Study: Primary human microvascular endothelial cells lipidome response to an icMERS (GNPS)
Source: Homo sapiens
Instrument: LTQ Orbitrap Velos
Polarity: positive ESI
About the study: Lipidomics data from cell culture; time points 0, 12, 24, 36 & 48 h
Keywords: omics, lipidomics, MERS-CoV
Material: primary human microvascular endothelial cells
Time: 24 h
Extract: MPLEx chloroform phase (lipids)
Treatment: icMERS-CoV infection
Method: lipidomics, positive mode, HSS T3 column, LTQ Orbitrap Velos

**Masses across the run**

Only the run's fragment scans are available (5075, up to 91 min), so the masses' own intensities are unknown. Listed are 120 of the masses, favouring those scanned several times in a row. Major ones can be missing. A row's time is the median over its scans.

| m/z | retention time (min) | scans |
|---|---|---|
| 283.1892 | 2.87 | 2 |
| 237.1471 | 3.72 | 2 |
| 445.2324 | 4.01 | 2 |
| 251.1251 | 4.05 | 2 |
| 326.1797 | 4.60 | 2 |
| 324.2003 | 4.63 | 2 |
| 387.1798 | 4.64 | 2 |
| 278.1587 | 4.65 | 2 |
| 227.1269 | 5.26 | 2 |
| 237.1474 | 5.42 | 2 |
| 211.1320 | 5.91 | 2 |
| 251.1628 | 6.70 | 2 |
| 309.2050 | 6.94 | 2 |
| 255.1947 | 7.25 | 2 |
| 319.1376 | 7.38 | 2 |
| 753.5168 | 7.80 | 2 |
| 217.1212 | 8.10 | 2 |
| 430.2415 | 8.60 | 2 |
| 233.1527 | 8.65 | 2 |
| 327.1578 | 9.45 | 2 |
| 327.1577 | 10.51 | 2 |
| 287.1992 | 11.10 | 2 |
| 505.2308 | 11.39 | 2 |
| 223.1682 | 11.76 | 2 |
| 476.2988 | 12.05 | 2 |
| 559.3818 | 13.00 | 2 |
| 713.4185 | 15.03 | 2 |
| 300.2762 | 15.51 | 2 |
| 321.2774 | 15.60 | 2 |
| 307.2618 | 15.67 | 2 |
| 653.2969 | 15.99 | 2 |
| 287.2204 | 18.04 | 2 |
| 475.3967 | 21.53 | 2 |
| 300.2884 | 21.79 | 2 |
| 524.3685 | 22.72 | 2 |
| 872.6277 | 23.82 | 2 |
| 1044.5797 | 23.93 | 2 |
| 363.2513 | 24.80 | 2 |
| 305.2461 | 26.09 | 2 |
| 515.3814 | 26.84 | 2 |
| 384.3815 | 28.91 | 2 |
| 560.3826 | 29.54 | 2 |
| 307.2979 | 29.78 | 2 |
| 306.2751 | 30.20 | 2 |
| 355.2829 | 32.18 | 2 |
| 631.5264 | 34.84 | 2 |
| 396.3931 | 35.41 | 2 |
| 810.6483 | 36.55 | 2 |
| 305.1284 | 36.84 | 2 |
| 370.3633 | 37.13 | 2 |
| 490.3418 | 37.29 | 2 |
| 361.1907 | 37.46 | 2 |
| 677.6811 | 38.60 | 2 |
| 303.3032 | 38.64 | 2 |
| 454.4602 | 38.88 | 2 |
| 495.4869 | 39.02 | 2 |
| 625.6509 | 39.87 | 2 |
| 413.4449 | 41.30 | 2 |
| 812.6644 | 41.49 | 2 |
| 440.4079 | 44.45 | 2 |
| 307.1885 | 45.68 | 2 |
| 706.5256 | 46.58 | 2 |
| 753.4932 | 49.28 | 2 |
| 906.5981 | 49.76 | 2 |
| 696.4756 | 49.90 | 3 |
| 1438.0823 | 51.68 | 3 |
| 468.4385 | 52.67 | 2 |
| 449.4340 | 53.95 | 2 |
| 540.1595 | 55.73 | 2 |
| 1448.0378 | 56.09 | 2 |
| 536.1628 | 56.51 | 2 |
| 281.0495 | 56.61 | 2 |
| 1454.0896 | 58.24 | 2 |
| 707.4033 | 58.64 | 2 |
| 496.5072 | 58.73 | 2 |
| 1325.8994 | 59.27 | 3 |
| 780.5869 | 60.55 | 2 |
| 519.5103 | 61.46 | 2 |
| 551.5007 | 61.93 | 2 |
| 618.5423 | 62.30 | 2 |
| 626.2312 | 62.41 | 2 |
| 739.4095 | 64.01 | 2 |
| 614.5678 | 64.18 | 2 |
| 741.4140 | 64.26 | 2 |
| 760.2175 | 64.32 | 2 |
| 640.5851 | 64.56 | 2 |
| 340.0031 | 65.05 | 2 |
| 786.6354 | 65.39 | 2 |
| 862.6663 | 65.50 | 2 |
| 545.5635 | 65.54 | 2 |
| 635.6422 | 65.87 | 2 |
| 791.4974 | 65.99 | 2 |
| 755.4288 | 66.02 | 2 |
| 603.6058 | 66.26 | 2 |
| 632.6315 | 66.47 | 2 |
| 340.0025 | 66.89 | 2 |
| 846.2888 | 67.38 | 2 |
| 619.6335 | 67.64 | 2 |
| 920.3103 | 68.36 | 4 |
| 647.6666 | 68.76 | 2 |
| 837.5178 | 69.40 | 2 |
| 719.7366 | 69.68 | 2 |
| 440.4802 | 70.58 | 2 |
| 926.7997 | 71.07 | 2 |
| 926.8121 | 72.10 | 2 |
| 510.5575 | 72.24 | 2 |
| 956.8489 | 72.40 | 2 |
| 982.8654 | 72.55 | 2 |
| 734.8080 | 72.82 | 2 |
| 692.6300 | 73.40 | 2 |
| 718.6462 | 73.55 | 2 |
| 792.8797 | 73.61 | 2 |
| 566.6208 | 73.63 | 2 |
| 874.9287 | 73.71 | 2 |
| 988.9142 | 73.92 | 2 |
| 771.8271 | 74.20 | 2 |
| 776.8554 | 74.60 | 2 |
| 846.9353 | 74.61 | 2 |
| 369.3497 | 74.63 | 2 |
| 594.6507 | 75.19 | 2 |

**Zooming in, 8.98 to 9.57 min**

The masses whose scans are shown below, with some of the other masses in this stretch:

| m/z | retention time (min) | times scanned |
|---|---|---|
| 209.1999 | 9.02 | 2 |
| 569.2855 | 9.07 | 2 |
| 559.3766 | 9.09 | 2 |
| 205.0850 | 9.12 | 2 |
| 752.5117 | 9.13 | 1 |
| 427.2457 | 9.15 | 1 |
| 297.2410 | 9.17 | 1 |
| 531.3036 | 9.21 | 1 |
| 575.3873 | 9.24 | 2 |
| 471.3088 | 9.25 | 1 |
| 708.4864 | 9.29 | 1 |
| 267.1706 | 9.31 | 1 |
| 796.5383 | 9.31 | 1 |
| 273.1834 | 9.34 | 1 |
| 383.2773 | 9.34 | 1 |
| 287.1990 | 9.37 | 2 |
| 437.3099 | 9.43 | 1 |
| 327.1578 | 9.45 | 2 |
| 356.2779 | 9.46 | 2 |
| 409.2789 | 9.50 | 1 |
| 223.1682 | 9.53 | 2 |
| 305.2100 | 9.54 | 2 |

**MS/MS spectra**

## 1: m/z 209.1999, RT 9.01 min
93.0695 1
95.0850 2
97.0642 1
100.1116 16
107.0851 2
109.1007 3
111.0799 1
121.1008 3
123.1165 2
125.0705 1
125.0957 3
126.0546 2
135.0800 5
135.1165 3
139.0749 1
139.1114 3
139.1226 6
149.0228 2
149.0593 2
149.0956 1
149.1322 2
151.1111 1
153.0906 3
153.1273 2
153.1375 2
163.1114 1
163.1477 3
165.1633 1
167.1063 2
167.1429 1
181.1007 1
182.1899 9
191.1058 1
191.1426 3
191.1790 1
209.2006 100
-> Best ion formula, uncertain: C13H25N2+. Confidence 0.63.
Assigned peaks:
  93.0695 = C7H9+
  95.0850 = C7H11+
  100.1116 = C6H14N+
  107.0851 = C8H11+
  109.1007 = C8H13+
  121.1008 = C9H13+
  123.1165 = C9H15+
  135.1165 = C10H15+
  139.1226 = C8H15N2+
  149.1322 = C11H17+
  153.1375 = C9H17N2+
  163.1477 = C12H19+
  165.1633 = C12H21+
  182.1899 = C12H24N+
  209.2006 = C13H25N2+ (precursor)

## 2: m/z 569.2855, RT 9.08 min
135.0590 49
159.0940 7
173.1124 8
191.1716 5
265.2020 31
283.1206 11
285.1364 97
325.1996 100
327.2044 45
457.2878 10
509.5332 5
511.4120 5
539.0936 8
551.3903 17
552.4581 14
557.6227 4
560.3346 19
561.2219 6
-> Best ion formula, uncertain: C36H41O6+. This scan alone may not settle the call. Much of the strong signal is not assigned to this ion.

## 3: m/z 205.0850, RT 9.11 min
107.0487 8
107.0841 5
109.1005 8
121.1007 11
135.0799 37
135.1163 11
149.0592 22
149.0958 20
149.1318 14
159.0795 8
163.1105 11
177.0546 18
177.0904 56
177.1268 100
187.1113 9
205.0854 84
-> Best ion formula, uncertain: C12H13O3+. Confidence 0.71.
Assigned peaks:
  107.0487 = C7H7O+
  121.1007 = C9H13+
  135.0799 = C9H11O+
  149.0592 = C9H9O2+
  149.0958 = C10H13O+
  159.0795 = C11H11O+
  177.0546 = C10H9O3+
  177.0904 = C11H13O2+
  205.0854 = C12H13O3+ (precursor)

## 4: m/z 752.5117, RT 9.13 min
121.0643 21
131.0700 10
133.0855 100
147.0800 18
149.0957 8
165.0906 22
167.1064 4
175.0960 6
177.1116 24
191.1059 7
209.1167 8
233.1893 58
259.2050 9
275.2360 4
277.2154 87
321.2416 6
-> Tentatively CC(C)(C)CC(C)(C)c1ccc(OCCOCCOCCOCCOCCOCCOCCOCCOCCOCCOCCOCCO)cc1 or a related isomer (C38H70O13, [M+NH4]+). Confidence 0.51.
Assigned peaks:
  121.0643 = C8H9O+
  131.0700 = C6H11O3+
  133.0855 = C6H13O3+
  147.0800 = C10H11O+
  149.0957 = C10H13O+
  165.0906 = C10H13O2+
  167.1064 = C10H15O2+
  175.0960 = C8H15O4+
  177.1116 = C8H17O4+
  191.1059 = C12H15O2+
  209.1167 = C12H17O3+
  233.1893 = C16H25O+
  259.2050 = C18H27O+
  275.2360 = C19H31O+
  277.2154 = C18H29O2+
  321.2416 = C20H33O3+
Chance of each structure for C38H70O13 [M+NH4]+:
  CC(C)(C)CC(C)(C)c1ccc(OCCOCCOCCOCCOCCOCCOCCOCCOCCOCCOCCOCCO)cc1, p=0.25
  CCCCCCCCc1ccc(OCCOCCOCCOCCOCCOCCOCCOCCOCCOCCOCCOCCO)cc1, p=0.17
  other, p=0.58

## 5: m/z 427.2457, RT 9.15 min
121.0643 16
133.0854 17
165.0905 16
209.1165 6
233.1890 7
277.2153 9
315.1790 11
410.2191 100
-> Precursor loses NH3 to 410.2191. By mass alone: 133.0854 C6H13O3+, 121.0643 C8H9O+. Commonly read as 133.0854 (polyethylene glycol unit), though other structures fit.

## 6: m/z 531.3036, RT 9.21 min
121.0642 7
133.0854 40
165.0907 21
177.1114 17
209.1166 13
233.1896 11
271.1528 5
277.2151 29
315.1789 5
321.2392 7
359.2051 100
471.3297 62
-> By mass alone: 165.0907 C10H13O2+, 133.0854 C6H13O3+, 121.0642 C8H9O+. Commonly read as 133.0854 (polyethylene glycol unit), though other structures fit.

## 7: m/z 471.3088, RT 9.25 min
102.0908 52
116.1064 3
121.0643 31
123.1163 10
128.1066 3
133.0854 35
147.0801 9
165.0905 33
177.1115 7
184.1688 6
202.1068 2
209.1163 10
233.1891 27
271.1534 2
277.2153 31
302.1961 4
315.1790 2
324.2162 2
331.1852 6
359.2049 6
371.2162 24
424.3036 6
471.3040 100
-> By mass alone: 133.0854 C6H13O3+, 123.1163 C9H15+, 121.0643 C8H9O+, 116.1064 C6H14NO+, 102.0908 C5H12NO+. Commonly read as 133.0854 (polyethylene glycol unit), though other structures fit.

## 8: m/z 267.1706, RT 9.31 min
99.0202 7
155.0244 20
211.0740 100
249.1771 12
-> The ion is C12H28O4P+. This scan alone may not settle the call. Much of the strong signal is not assigned to this ion.

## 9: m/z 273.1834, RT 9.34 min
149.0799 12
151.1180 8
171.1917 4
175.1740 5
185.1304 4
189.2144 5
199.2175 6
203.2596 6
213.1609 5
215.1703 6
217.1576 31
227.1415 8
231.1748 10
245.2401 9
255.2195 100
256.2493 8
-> The ion is C18H25O2+. This scan alone may not settle the call. Much of the strong signal is not assigned to this ion.

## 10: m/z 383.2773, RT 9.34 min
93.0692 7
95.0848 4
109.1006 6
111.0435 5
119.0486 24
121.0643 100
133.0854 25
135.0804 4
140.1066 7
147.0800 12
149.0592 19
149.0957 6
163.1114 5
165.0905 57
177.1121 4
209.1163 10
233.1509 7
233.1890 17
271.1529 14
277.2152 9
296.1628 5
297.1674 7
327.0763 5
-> Likely Triton X-45(n=4), CC(C)(C)CC(C)(C)c1ccc(OCCOCCOCCOCCO)cc1 (C22H38O5, [M+H]+). Confidence 0.73. Likely class: Benzene and substituted derivatives.
Assigned peaks:
  93.0692 = C7H9+
  95.0848 = C7H11+
  109.1006 = C8H13+
  111.0435 = C6H7O2+
  119.0486 = C8H7O+
  121.0643 = C8H9O+
  135.0804 = C9H11O+
  147.0800 = C10H11O+
  149.0592 = C9H9O2+
  149.0957 = C10H13O+
  163.1114 = C11H15O+
  165.0905 = C10H13O2+
  209.1163 = C12H17O3+
  233.1890 = C16H25O+
  271.1529 = C14H23O5+
  277.2152 = C18H29O2+
Chance of each structure for C22H38O5 [M+H]+:
  Triton X-45(n=4), CC(C)(C)CC(C)(C)c1ccc(OCCOCCOCCOCCO)cc1, p=0.73
  other, p=0.27

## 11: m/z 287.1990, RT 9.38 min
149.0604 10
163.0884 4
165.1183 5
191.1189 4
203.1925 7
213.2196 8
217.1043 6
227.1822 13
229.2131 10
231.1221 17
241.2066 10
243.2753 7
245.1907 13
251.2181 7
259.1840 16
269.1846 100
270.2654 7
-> Best ion formula, uncertain: C19H27O2+.

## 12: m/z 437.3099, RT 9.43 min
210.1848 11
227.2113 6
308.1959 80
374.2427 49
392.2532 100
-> Best ion formula, uncertain: C23H41N4O4+. Confidence 0.54.
Assigned peaks:
  210.1848 = C13H24NO+
  227.2113 = C13H27N2O+
  308.1959 = C16H26N3O3+
  374.2427 = C21H32N3O3+
  392.2532 = C21H34N3O4+

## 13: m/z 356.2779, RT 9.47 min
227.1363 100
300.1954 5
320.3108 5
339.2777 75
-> The ion is C20H38NO4+. This scan alone may not settle the call. Much of the strong signal is not assigned to this ion.

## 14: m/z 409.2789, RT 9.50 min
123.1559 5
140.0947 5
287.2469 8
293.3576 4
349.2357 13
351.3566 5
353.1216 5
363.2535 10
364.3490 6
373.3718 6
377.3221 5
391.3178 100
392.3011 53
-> Best ion formula, uncertain: C21H37N4O4+. This ion alone may not settle the call. Much of the strong signal is not assigned to this ion.

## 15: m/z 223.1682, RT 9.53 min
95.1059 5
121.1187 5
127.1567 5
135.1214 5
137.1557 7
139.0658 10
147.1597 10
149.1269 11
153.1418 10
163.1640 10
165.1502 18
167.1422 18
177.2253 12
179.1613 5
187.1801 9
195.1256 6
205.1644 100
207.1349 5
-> The ion is C14H23O2+. This scan alone may not settle the call. Much of the strong signal is not assigned to this ion.

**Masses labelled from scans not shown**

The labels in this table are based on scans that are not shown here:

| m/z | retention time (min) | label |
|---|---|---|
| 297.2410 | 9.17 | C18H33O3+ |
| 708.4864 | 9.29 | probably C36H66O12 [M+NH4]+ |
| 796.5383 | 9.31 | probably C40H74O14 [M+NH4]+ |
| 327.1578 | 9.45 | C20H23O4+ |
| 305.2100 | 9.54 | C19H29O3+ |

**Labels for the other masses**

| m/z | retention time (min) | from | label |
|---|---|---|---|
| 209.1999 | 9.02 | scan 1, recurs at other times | tentatively C13H25N2+ (perhaps background, or a peak's tail) |
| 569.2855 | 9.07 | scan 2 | tentatively C36H41O6+ (the spectrum may be mixed) |
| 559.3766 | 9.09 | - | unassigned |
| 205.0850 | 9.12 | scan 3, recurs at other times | tentatively C12H13O3+ (perhaps background, or a peak's tail) |
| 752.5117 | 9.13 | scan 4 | tentatively CC(C)(C)CC(C)(C)c1ccc(OCCOCCOCCOCCOCCOCCOCCOCCOCCOCCOCCOCCO)cc1 or an isomer, C38H70O13 [M+NH4]+, usually a lab contaminant |
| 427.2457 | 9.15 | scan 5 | unassigned |
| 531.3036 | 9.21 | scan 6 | unassigned |
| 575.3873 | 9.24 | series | likely an ethoxylated polymer, one of a series with steps of C2H4O |
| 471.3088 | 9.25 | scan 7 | unassigned |
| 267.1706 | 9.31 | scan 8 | probably C12H28O4P+ (the spectrum may be mixed) |
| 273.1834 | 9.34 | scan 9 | probably C18H25O2+ (the spectrum may be mixed) |
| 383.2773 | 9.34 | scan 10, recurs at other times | likely Triton X-45(n=4), C22H38O5 [M+H]+, usually a lab contaminant (perhaps background, or a peak's tail) |
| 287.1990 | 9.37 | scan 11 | tentatively C19H27O2+ |
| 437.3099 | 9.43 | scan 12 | tentatively C23H41N4O4+ |
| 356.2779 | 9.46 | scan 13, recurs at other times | probably C20H38NO4+ (the spectrum may be mixed) (perhaps background, or a peak's tail) |
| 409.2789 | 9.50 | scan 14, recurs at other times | tentatively C21H37N4O4+ (the spectrum may be mixed) (perhaps background, or a peak's tail) |
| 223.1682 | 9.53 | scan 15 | probably C14H23O2+ (the spectrum may be mixed) |